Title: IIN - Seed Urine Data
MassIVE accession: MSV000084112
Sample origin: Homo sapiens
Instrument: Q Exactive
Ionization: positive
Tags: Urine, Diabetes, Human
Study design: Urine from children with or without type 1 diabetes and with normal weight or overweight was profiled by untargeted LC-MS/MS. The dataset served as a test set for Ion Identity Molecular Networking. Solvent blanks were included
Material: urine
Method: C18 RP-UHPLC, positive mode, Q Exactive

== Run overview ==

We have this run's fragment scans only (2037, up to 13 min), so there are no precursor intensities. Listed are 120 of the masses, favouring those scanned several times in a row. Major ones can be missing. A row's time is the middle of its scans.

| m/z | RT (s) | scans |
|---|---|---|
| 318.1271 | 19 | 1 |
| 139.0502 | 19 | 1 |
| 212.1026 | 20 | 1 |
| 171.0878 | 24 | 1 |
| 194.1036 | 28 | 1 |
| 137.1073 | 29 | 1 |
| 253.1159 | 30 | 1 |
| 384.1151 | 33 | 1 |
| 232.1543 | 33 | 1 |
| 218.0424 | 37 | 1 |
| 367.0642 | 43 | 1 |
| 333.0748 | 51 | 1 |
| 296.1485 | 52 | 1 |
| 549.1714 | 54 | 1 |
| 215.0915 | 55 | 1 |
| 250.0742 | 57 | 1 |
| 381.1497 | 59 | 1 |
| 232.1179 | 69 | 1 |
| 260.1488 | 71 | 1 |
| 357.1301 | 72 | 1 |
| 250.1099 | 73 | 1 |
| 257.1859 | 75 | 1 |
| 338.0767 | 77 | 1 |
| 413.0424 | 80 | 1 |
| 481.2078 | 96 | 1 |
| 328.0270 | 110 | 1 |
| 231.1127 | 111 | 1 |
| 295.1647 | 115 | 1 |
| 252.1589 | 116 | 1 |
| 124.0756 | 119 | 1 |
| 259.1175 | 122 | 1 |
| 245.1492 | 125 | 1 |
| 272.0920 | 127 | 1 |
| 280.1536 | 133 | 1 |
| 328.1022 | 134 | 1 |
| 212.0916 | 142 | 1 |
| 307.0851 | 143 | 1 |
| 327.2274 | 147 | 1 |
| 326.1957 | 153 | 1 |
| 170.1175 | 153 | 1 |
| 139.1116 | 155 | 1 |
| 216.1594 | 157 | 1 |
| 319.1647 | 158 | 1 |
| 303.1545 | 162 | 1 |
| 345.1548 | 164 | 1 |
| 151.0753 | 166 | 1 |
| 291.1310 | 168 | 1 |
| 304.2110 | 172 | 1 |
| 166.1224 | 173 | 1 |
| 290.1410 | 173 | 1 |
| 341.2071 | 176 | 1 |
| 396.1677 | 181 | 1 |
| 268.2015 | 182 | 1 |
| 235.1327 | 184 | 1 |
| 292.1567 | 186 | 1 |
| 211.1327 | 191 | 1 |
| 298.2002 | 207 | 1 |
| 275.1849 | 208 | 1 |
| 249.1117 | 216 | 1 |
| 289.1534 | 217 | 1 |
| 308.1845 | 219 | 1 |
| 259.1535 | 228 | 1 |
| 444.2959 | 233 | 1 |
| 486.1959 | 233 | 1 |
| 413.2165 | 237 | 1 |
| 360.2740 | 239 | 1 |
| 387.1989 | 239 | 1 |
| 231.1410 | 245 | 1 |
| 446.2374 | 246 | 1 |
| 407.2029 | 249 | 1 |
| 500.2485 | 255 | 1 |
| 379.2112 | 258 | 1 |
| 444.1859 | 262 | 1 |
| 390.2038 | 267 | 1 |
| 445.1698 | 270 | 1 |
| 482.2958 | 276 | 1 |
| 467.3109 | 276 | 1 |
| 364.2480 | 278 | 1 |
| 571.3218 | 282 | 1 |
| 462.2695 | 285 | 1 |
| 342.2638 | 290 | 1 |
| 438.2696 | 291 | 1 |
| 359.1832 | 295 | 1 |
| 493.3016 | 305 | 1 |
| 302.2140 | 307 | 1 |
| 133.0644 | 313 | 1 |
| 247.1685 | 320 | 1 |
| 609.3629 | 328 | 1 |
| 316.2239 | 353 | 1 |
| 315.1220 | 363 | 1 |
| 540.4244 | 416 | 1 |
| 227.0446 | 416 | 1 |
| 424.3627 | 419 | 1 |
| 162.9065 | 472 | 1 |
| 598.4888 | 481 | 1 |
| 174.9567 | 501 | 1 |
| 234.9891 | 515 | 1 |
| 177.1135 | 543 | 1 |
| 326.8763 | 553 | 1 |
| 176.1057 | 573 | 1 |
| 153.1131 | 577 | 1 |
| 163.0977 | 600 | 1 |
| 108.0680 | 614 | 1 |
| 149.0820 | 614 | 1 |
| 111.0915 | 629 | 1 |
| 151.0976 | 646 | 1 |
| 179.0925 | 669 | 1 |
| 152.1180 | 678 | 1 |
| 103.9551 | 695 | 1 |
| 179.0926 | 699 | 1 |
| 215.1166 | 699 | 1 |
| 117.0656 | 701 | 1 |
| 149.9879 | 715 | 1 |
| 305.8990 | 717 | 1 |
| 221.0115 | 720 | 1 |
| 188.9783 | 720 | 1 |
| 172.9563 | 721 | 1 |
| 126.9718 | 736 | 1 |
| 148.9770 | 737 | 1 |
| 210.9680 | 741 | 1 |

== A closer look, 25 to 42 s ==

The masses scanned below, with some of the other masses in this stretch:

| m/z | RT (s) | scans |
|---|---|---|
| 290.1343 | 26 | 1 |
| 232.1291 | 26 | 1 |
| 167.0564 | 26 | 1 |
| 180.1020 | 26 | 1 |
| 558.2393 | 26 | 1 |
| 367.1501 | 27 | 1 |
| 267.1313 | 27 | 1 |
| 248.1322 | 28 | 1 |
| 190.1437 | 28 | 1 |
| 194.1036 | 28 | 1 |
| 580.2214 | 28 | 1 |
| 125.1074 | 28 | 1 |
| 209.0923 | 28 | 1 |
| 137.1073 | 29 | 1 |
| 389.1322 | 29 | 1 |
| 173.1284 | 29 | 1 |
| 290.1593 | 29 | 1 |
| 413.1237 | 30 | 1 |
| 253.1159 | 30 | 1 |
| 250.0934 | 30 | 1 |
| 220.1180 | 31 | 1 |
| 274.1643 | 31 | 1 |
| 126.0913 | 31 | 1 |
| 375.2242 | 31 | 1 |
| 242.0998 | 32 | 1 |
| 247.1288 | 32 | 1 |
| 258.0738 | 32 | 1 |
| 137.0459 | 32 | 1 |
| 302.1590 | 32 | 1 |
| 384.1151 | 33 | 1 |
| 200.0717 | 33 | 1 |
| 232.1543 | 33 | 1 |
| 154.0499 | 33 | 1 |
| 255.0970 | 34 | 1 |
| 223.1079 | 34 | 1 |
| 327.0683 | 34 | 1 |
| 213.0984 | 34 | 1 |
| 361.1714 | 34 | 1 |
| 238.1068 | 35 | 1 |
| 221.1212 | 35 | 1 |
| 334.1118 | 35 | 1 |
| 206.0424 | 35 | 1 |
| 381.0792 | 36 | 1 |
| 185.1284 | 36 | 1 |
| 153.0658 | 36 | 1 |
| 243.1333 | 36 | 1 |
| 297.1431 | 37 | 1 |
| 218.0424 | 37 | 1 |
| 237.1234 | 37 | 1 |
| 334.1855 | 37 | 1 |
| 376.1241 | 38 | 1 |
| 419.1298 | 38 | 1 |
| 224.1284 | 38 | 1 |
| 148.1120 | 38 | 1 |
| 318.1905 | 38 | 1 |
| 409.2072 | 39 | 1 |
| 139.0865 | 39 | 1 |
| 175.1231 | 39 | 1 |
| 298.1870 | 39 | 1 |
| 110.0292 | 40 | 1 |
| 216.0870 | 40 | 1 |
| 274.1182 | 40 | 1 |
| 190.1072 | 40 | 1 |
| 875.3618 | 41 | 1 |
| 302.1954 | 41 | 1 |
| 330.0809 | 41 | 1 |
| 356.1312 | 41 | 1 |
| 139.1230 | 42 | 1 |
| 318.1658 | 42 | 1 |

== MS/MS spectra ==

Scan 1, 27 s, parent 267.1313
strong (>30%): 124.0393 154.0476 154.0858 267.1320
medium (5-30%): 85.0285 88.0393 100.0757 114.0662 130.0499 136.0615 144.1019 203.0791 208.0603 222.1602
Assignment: Likely formula C11H20N2O4 ([M+Na]+, ion C11H20N2NaO4+). Confidence 0.91. Likely class: Carboxylic acids and derivatives.
Annotated peaks: m/z 267.1320 C11H20N2NaO4+ precursor | m/z 154.0858 C8H12NO2+ | m/z 154.0476 C5H9NNaO3+ | m/z 144.1019 C7H14NO2+ | m/z 130.0499 C5H8NO3+ | m/z 124.0393 C6H6NO2+ | m/z 100.0757 C5H10NO+ | m/z 88.0393 C3H6NO2+ | m/z 85.0285 C4H5O2+

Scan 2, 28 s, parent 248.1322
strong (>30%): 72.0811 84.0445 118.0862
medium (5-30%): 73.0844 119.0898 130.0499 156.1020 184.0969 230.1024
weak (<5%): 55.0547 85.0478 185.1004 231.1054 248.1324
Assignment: Tentatively gamma-glutamylvaline, CC(C)C(NC(=O)CCC(N)C(=O)O)C(=O)O (C10H18N2O5, [M+H]+). Confidence 0.63. Likely class: Carboxylic acids and derivatives. What was isolated is the M+1 isotope of that ion.

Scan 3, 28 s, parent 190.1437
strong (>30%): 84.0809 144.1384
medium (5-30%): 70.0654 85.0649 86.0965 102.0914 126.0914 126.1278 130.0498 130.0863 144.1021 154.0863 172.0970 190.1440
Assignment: Likely formula C9H19NO3 ([M+H]+, ion C9H20NO3+). Confidence 0.99. Likely class: Carboxylic acids and derivatives.
Annotated peaks: m/z 190.1440 C9H20NO3+ precursor | m/z 144.1384 C8H18NO+ | m/z 144.1021 C7H14NO2+ | m/z 130.0863 C6H12NO2+ | m/z 126.1278 C8H16N+ | m/z 126.0914 C7H12NO+ | m/z 102.0914 C5H12NO+ | m/z 86.0965 C5H12N+ | m/z 85.0649 C5H9O+ | m/z 84.0809 C5H10N+ | m/z 70.0654 C4H8N+
Possible structures for C9H19NO3 [M+H]+ (probability): 2-(2-hydroxypropylamino)-3-methylpentanoic acid, CCC(C)C(NCC(C)O)C(=O)O: 0.14 | 2-(2-hydroxypropylamino)-4-methylpentanoic acid, CC(C)CC(NCC(C)O)C(=O)O: 0.03 | something else: 0.83

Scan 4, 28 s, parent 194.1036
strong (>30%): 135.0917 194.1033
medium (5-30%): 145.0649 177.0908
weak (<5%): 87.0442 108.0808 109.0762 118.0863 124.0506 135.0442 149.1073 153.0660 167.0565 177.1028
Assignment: Likely formula C8H11N5O ([M+H]+, ion C8H12N5O+).

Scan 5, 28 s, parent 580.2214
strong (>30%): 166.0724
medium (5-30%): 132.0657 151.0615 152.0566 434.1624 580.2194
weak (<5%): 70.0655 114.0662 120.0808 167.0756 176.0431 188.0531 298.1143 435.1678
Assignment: The ion is C22H39NNaO15+. This ion alone may not settle the call.

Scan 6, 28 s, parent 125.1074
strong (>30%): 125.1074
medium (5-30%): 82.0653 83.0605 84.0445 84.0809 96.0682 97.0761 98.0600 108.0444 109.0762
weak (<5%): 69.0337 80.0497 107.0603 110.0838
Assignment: The ion is C7H13N2+. Confidence 1.00.
Annotated peaks: m/z 125.1074 C7H13N2+ precursor | m/z 109.0762 C6H9N2+ | m/z 97.0761 C5H9N2+ | m/z 84.0809 C5H10N+ | m/z 83.0605 C4H7N2+ | m/z 82.0653 C5H8N+ | m/z 80.0497 C5H6N+

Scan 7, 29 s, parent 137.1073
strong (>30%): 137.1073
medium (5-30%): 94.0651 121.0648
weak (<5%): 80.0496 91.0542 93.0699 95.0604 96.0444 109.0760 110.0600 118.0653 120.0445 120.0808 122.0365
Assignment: The ion is C8H13N2+.

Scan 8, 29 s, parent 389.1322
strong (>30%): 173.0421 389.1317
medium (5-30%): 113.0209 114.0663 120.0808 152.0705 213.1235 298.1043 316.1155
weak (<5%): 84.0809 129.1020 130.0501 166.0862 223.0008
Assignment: Likely formula C17H22N2O7 ([M+Na]+, ion C17H22N2NaO7+). Confidence 0.93.
Annotated peaks: m/z 389.1317 C17H22N2NaO7+ precursor | m/z 316.1155 C15H19NNaO5+ | m/z 298.1043 C15H17NNaO4+ | m/z 213.1235 C10H17N2O3+ | m/z 173.0421 C5H10NaO5+ | m/z 166.0862 C9H12NO2+ | m/z 152.0705 C8H10NO2+ | m/z 120.0808 C8H10N+ | m/z 113.0209 C3H6NaO3+
Possible structures for C17H22N2O7 [M+Na]+ (probability): O=C(O)C1Cc2c([nH]c3ccccc23)C(C(O)C(O)C(O)C(O)CO)N1: 0.49 | Tryptophan 2-C-mannoside, NC(Cc1c(C2OC(CO)C(O)C(O)C2O)[nH]c2ccccc12)C(=O)O: 0.15 | CCC(O)C(O)(O)C(O)(O)C1NC(C(=O)O)Cc2c1[nH]c1ccccc21: 0.04 | something else: 0.32

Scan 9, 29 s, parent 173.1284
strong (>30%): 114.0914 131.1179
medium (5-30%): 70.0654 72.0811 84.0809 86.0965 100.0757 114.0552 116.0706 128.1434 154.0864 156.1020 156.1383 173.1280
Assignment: The ion is C8H17N2O2+. Confidence 1.00. Likely class: Carboxylic acids and derivatives.
Annotated peaks: m/z 173.1280 C8H17N2O2+ precursor | m/z 156.1020 C8H14NO2+ | m/z 131.1179 C6H15N2O+ | m/z 116.0706 C5H10NO2+ | m/z 114.0914 C6H12NO+ | m/z 114.0552 C5H8NO2+ | m/z 100.0757 C5H10NO+ | m/z 86.0965 C5H12N+ | m/z 84.0809 C5H10N+ | m/z 72.0811 C4H10N+ | m/z 70.0654 C4H8N+

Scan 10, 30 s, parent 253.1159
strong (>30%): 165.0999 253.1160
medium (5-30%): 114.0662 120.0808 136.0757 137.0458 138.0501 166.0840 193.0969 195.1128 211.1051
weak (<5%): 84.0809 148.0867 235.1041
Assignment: Likely formula C10H18N2O4 ([M+Na]+, ion C10H18N2NaO4+). Confidence 0.80.
Annotated peaks: m/z 253.1160 C10H18N2NaO4+ precursor | m/z 235.1041 C10H16N2NaO3+ | m/z 211.1051 C8H16N2NaO3+ | m/z 195.1128 C10H15N2O2+ | m/z 193.0969 C10H13N2O2+ | m/z 166.0840 C7H13NNaO2+ | m/z 165.0999 C7H14N2NaO+ | m/z 136.0757 C8H10NO+ | m/z 120.0808 C8H10N+ | m/z 84.0809 C5H10N+
Possible structures for C10H18N2O4 [M+Na]+ (probability): N,N'-Diacetyl-lysine, CC(=O)NCCCCC(NC(C)=O)C(=O)O: 0.49 | something else: 0.51

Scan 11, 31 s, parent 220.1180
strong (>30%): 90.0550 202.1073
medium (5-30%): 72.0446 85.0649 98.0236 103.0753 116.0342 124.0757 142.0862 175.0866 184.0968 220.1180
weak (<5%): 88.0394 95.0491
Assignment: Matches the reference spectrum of pantothenic acid. Formula C9H17NO5, ion [M+H]+, structure C(=O)(O)CCNC(=O)C(O)C(C)(C)CO. A positional isomer or stereoisomer could give the same spectrum. (Organooxygen compounds).
Annotated peaks: m/z 220.1180 C9H18NO5+ precursor | m/z 202.1073 C9H16NO4+ | m/z 184.0968 C9H14NO3+ | m/z 142.0862 C7H12NO2+ | m/z 124.0757 C7H10NO+ | m/z 116.0342 C4H6NO3+ (piece *C(=O)NCCC(=O)O) | m/z 103.0753 C5H11O2+ (piece *C(O)C(C)(C)CO) | m/z 98.0236 C4H4NO2+ | m/z 95.0491 C6H7O+ | m/z 90.0550 C3H8NO2+ | m/z 85.0649 C5H9O+ | m/z 72.0446 C3H6NO+

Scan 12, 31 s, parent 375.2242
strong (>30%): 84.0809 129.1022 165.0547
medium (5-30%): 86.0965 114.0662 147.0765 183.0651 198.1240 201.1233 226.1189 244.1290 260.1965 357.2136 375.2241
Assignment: Tentatively Leu-Lys-Asp, CC(C)CC(N)C(=O)NC(CCCCN)C(=O)NC(CC(=O)O)C(=O)O or a related isomer (C16H30N4O6, [M+H]+). Confidence 0.51.
Annotated peaks: m/z 375.2241 C16H31N4O6+ precursor | m/z 357.2136 C16H29N4O5+ | m/z 260.1965 C12H26N3O3+ | m/z 244.1290 C10H18N3O4+ | m/z 226.1189 C10H16N3O3+ | m/z 201.1233 C9H17N2O3+ | m/z 198.1240 C9H16N3O2+ | m/z 183.0651 C9H11O4+ | m/z 165.0547 C9H9O3+ | m/z 147.0765 C5H11N2O3+ | m/z 129.1022 C6H13N2O+ | m/z 114.0662 C4H8N3O+ | m/z 86.0965 C5H12N+ | m/z 84.0809 C5H10N+

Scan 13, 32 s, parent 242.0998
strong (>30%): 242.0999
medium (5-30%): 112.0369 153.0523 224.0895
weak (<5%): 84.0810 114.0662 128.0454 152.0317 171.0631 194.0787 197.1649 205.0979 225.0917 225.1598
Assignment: Comes out with scan 11, and together they fit one molecule, C9H17NO5, as [M+H]+ there and [M+Na]+ here. [M+Na]+ of pantothenic acid (C9H17NO5); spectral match. C(O)C(C)(C)C(O)C(=O)NCCC(=O)O.
Annotated peaks: m/z 242.0999 C9H17NNaO5+ precursor | m/z 224.0895 C9H15NNaO4+ | m/z 194.0787 C8H13NNaO3+ | m/z 171.0631 C6H12NaO4+ | m/z 153.0523 C6H10NaO3+ | m/z 112.0369 C3H7NNaO2+

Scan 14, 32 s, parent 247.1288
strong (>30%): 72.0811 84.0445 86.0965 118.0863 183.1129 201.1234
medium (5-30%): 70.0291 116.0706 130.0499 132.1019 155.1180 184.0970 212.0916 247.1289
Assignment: The ion is C10H19N2O5+. Confidence 1.00. Likely class: Carboxylic acids and derivatives.
Annotated peaks: m/z 247.1289 C10H19N2O5+ precursor | m/z 212.0916 C10H14NO4+ | m/z 201.1234 C9H17N2O3+ | m/z 184.0970 C9H14NO3+ | m/z 183.1129 C9H15N2O2+ | m/z 155.1180 C8H15N2O+ | m/z 132.1019 C6H14NO2+ | m/z 130.0499 C5H8NO3+ | m/z 118.0863 C5H12NO2+ | m/z 116.0706 C5H10NO2+ | m/z 86.0965 C5H12N+ | m/z 84.0445 C4H6NO+ | m/z 72.0811 C4H10N+ | m/z 70.0291 C3H4NO+

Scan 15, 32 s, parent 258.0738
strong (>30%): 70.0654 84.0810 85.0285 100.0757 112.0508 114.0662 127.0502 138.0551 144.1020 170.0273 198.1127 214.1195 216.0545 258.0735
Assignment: Appears at about the same time as scan 11, and together they fit one molecule, C9H17NO5, as [M+H]+ there and [M+K]+ here. Going by this scan only: Tentative composition C12H13NNaO4+. This ion alone may not settle the call.

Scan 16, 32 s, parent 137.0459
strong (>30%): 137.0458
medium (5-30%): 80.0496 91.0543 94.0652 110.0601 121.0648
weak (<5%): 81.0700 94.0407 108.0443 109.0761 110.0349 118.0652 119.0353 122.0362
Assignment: Likely formula C5H4N4O ([M+H]+, ion C5H5N4O+).

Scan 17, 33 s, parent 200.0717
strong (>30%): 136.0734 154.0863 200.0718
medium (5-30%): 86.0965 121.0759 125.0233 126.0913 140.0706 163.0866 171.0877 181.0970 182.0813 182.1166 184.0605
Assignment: The ion is C7H15NNaO2S+. This ion alone may not settle the call. Some main peaks are unassigned, so the spectrum may be mixed.

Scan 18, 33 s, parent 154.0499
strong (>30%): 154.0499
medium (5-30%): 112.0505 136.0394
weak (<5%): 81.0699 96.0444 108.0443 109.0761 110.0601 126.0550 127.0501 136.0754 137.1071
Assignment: Likely formula C7H7NO3 ([M+H]+, ion C7H8NO3+). Confidence 0.96.
Annotated peaks: m/z 154.0499 C7H8NO3+ precursor | m/z 136.0394 C7H6NO2+ | m/z 126.0550 C6H8NO2+ | m/z 110.0601 C6H8NO+ | m/z 108.0443 C6H6NO+ | m/z 96.0444 C5H6NO+

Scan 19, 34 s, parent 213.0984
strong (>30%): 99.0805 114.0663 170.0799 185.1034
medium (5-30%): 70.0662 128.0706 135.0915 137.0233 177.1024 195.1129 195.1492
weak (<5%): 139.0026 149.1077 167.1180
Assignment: Likely formula C8H12N4O3 ([M+H]+, ion C8H13N4O3+). This scan alone may not settle the call. Confidence 0.82.
Annotated peaks: m/z 185.1034 C7H13N4O2+ | m/z 170.0799 C6H10N4O2+• | m/z 128.0706 C6H10NO2+ | m/z 114.0663 C4H8N3O+ | m/z 99.0805 C6H11O+
Possible structures for C8H12N4O3 [M+H]+ (probability): CN(C=O)c1c(N)n(C)c(=O)n(C)c1=O: 0.43 | something else: 0.57

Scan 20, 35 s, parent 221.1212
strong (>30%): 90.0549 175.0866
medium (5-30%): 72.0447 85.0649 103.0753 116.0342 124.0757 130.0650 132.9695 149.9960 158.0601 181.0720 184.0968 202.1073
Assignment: [M+H]+ of C9H17NO5, probably pantothenic acid, CC(C)(CO)C(O)C(=O)NCCC(=O)O. What was isolated is the M+1 isotope of that ion. Confidence 0.88.

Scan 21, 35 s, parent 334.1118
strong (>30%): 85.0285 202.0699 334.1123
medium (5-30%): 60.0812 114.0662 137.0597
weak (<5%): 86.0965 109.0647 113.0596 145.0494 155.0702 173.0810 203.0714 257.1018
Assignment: Likely formula C12H17N5O5 ([M+Na]+, ion C12H17N5NaO5+). Confidence 0.75.
Annotated peaks: m/z 334.1123 C12H17N5NaO5+ precursor | m/z 202.0699 C7H9N5NaO+ | m/z 173.0810 C8H13O4+ | m/z 137.0597 C8H9O2+ | m/z 114.0662 C4H8N3O+ | m/z 113.0596 C6H9O2+ | m/z 109.0647 C7H9O+ | m/z 86.0965 C5H12N+ | m/z 85.0285 C4H5O2+ | m/z 60.0812 C3H10N+
Possible structures for C12H17N5O5 [M+Na]+ (probability): N2,N2-Dimethylguanosine, CN(C)c1nc2c(ncn2C2OC(CO)C(O)C2O)c(=O)[nH]1: 0.23 | something else: 0.77

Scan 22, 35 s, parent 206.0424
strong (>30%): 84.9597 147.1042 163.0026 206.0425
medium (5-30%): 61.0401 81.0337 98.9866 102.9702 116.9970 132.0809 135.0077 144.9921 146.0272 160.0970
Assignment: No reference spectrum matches. No confident formula. By mass alone: 81.0337 C5H5O+.

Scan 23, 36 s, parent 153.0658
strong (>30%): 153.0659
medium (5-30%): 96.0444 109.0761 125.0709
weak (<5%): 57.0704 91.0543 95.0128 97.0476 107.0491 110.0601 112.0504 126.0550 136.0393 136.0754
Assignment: Tentatively N1-Methyl-2-pyridone-5-carboxamide, Cn1cc(C(N)=O)ccc1=O (C7H8N2O2, [M+H]+). Confidence 0.52. Likely class: Pyridines and derivatives.
Annotated peaks: m/z 153.0659 C7H9N2O2+ precursor | m/z 136.0393 C7H6NO2+ | m/z 126.0550 C6H8NO2+ | m/z 125.0709 C6H9N2O+ | m/z 110.0601 C6H8NO+ | m/z 109.0761 C6H9N2+ | m/z 96.0444 C5H6NO+ | m/z 95.0128 C5H3O2+ | m/z 57.0704 C4H9+
Possible structures for C7H8N2O2 [M+H]+ (probability): N1-Methyl-2-pyridone-5-carboxamide, Cn1cc(C(N)=O)ccc1=O: 0.52 | something else: 0.48

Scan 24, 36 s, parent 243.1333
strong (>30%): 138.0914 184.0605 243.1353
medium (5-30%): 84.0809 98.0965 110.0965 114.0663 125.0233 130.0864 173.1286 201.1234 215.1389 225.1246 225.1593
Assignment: Likely formula C11H18N2O4 ([M+H]+, ion C11H19N2O4+). Confidence 0.78. Likely class: Carboxylic acids and derivatives.
Annotated peaks: m/z 243.1353 C11H19N2O4+ precursor | m/z 215.1389 C10H19N2O3+ | m/z 201.1234 C9H17N2O3+ | m/z 184.0605 C8H10NO4+ | m/z 173.1286 C8H17N2O2+ | m/z 138.0914 C8H12NO+ | m/z 130.0864 C6H12NO2+ | m/z 125.0233 C6H5O3+ | m/z 110.0965 C7H12N+ | m/z 98.0965 C6H12N+ | m/z 84.0809 C5H10N+
Possible structures for C11H18N2O4 [M+H]+ (probability): Naepl, CC(=O)NC(CCCCNC=CC=O)C(=O)O: 0.43 | something else: 0.57

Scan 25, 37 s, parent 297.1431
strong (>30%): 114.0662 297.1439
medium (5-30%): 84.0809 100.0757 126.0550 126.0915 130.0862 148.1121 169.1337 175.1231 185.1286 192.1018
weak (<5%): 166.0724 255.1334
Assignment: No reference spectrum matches. No confident formula. By mass alone: 169.1337 C9H17N2O+, 148.1121 C10H14N+, 130.0862 C6H12NO2+, 126.0915 C7H12NO+, 126.0550 C6H8NO2+, 114.0662 C4H8N3O+, 100.0757 C5H10NO+, 84.0809 C5H10N+.

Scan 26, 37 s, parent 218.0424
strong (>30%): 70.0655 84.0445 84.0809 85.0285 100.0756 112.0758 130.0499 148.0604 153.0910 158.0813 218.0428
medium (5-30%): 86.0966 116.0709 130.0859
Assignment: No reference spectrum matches. Ranked ion formulas (unconfirmed): C6H13KNO5+ 0.09. By mass alone: 130.0499 C5H8NO3+, 85.0285 C4H5O2+, 84.0445 C4H6NO+.

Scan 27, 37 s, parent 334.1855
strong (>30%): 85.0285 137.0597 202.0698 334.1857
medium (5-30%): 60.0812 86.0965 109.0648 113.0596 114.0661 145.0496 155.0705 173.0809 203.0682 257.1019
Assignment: The ion is C15H28NO7+. Confidence 0.99.
Annotated peaks: m/z 334.1857 C15H28NO7+ precursor | m/z 257.1019 C12H17O6+ | m/z 173.0809 C8H13O4+ | m/z 155.0705 C8H11O3+ | m/z 145.0496 C6H9O4+ | m/z 137.0597 C8H9O2+ | m/z 113.0596 C6H9O2+ | m/z 109.0648 C7H9O+ | m/z 86.0965 C5H12N+ | m/z 85.0285 C4H5O2+ | m/z 60.0812 C3H10N+

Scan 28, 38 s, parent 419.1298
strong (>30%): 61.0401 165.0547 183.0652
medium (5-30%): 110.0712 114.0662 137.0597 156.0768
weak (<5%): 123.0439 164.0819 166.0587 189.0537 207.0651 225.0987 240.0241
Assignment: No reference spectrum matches. No confident formula. By mass alone: 156.0768 C6H10N3O2+, 114.0662 C4H8N3O+, 110.0712 C5H8N3+.

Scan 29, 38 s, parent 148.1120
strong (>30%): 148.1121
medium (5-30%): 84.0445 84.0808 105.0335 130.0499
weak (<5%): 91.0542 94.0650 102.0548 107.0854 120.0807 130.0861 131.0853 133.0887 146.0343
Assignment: The ion is C10H14N+. This scan alone may not settle the call.

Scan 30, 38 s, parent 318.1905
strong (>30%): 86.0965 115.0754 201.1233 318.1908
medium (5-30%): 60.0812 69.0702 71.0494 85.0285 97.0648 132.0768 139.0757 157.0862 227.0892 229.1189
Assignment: The ion is C15H28NO6+. This scan alone may not settle the call. Confidence 0.91.
Annotated peaks: m/z 318.1908 C15H28NO6+ precursor | m/z 157.0862 C8H13O3+ | m/z 139.0757 C8H11O2+ | m/z 115.0754 C6H11O2+ | m/z 97.0648 C6H9O+ | m/z 86.0965 C5H12N+ | m/z 85.0285 C4H5O2+ | m/z 71.0494 C4H7O+ | m/z 69.0702 C5H9+ | m/z 60.0812 C3H10N+

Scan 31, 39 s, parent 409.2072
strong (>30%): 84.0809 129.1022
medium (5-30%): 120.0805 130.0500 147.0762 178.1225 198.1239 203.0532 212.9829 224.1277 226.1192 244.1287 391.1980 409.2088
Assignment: Tentatively Asp-Lys-Phe, NCCCCC(NC(=O)C(N)CC(=O)O)C(=O)NC(Cc1ccccc1)C(=O)O or a related isomer (C19H28N4O6, [M+H]+). Confidence 0.58. Likely class: Polypeptides.
Annotated peaks: m/z 409.2088 C19H29N4O6+ precursor | m/z 391.1980 C19H27N4O5+ | m/z 244.1287 C10H18N3O4+ | m/z 226.1192 C10H16N3O3+ | m/z 224.1277 C12H18NO3+ | m/z 198.1239 C9H16N3O2+ | m/z 178.1225 C11H16NO+ | m/z 147.0762 C5H11N2O3+ | m/z 130.0500 C5H8NO3+ | m/z 129.1022 C6H13N2O+ | m/z 120.0805 C8H10N+ | m/z 84.0809 C5H10N+

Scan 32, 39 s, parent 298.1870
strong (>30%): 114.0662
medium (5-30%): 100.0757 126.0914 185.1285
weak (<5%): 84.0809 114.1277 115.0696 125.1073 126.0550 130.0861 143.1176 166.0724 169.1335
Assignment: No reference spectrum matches. Ranked ion formulas (unconfirmed): C13H24N5O3+ 0.70. If right, neutral C13H23N5O3, [M+H]+. Under C13H24N5O3+: assigned product ions: 185.1285 C9H17N2O2+, 126.0914 C7H12NO+, 114.1277 C7H16N+, 114.0662 C4H8N3O+, 100.0757 C5H10NO+, 84.0809 C5H10N+.

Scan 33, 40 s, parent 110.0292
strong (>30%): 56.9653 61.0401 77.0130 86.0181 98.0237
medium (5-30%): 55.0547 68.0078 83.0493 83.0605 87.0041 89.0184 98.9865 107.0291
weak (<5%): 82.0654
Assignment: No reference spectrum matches. No confident formula.

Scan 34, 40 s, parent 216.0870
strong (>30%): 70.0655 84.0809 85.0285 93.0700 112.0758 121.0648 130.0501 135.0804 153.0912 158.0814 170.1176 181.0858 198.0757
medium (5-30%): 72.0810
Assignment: Tentative composition C9H14NO5+. Confidence 0.59.
Annotated peaks: m/z 198.0757 C9H12NO4+ | m/z 158.0814 C7H12NO3+ | m/z 130.0501 C5H8NO3+ | m/z 121.0648 C8H9O+ | m/z 112.0758 C6H10NO+ | m/z 93.0700 C7H9+ | m/z 85.0285 C4H5O2+ | m/z 84.0809 C5H10N+ | m/z 72.0810 C4H10N+ | m/z 70.0655 C4H8N+
Possible structures for C9H13NO5 [M+H]+ (probability): Succinyl-L-proline, O=C(O)CCC(=O)N1CCCC1C(=O)O: 0.10 | something else: 0.90

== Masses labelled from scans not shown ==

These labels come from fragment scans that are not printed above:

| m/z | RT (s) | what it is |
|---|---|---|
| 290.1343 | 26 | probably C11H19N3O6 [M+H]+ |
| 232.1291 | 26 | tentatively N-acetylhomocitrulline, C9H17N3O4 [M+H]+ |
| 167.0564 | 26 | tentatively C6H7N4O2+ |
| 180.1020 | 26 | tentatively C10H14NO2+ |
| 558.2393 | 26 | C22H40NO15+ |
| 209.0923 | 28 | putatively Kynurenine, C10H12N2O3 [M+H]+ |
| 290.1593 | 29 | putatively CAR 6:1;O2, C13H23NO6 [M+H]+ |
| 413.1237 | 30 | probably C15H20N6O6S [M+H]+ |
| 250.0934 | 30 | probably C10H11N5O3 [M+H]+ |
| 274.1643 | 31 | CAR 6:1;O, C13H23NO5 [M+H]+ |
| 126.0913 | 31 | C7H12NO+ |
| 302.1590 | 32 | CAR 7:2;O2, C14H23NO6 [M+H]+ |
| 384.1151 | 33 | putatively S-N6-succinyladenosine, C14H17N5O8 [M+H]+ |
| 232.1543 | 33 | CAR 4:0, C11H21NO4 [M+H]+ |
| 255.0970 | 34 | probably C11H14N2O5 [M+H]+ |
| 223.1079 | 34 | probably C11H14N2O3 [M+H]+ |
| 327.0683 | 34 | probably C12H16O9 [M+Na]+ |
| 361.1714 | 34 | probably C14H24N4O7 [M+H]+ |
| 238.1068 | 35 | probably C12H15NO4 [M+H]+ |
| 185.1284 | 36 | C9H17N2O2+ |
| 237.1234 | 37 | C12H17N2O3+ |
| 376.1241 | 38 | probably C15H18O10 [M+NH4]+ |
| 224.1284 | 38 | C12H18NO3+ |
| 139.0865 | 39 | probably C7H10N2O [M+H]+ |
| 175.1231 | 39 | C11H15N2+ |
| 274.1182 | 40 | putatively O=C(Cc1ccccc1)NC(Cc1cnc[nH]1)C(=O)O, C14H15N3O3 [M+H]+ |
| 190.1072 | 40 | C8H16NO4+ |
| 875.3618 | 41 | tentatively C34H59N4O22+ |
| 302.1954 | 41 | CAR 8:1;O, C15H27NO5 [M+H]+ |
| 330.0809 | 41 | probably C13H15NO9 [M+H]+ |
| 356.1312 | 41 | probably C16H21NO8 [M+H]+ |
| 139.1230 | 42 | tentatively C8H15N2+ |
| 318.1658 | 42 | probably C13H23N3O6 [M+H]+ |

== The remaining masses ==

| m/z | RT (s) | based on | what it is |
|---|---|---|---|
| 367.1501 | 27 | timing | probably [M+H]+ of the molecule that gives 389.1322 (C17H22N2O7) |
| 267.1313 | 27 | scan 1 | probably C11H20N2O4 [M+Na]+ |
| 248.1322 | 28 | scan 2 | perhaps an isotope peak of C10H19N2O5+ |
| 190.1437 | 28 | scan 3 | probably C9H19NO3 [M+H]+ |
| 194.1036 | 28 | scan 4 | probably C8H11N5O [M+H]+ |
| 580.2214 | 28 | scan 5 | probably C22H39NNaO15+ |
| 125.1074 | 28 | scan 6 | C7H13N2+ |
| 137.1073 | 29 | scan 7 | probably C8H13N2+ |
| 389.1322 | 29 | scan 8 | probably C17H22N2O7 [M+Na]+ |
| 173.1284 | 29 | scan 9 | C8H17N2O2+ |
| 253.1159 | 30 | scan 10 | probably C10H18N2O4 [M+Na]+ |
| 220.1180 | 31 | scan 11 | putatively pantothenic acid, C9H17NO5 [M+H]+ |
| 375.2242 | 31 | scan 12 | tentatively Leu-Lys-Asp or an isomer, C16H30N4O6 [M+H]+ |
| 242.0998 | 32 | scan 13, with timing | probably [M+Na]+ of the molecule that gives 220.1180 (putatively pantothenic acid) |
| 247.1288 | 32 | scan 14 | C10H19N2O5+ |
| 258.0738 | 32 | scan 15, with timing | tentatively C12H13NNaO4+, though it may just be [M+K]+ of the molecule that gives 220.1180 (putatively pantothenic acid) |
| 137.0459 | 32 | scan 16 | probably C5H4N4O [M+H]+ |
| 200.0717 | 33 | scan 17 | probably C7H15NNaO2S+ (the spectrum may be mixed) |
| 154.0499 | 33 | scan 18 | probably C7H7NO3 [M+H]+ |
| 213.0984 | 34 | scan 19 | probably C8H12N4O3 [M+H]+ |
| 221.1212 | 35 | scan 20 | perhaps an isotope peak of C9H18NO5+ |
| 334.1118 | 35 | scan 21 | probably C12H17N5O5 [M+Na]+ |
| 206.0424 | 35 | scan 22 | not assigned |
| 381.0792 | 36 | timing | probably [M+Na]+ of the molecule that gives 376.1241 (C15H18O10) |
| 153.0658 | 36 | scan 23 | tentatively N1-Methyl-2-pyridone-5-carboxamide, C7H8N2O2 [M+H]+ |
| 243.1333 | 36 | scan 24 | probably C11H18N2O4 [M+H]+ |
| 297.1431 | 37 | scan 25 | not assigned |
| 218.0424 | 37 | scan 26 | not assigned |
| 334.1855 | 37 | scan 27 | C15H28NO7+ |
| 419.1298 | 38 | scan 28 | not assigned |
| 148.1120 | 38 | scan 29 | probably C10H14N+ |
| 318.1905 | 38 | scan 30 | probably C15H28NO6+ |
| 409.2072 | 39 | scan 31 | tentatively Asp-Lys-Phe or an isomer, C19H28N4O6 [M+H]+ |
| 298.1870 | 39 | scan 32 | not assigned |
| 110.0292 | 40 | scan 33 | not assigned |
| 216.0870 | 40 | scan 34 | tentatively C9H14NO5+ |

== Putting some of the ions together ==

- At 29 s, 2 masses probably come from one molecule, C17H22N2O7: 389.1322 [M+Na]+ and 367.1501 [M+H]+.
- At 31 s, 2 masses probably come from one molecule, putatively pantothenic acid (C9H17NO5): 220.1180 [M+H]+ and 242.0998 [M+Na]+.
- At 38 s, 2 masses probably come from one molecule, C15H18O10: 376.1241 [M+NH4]+ and 381.0792 [M+Na]+.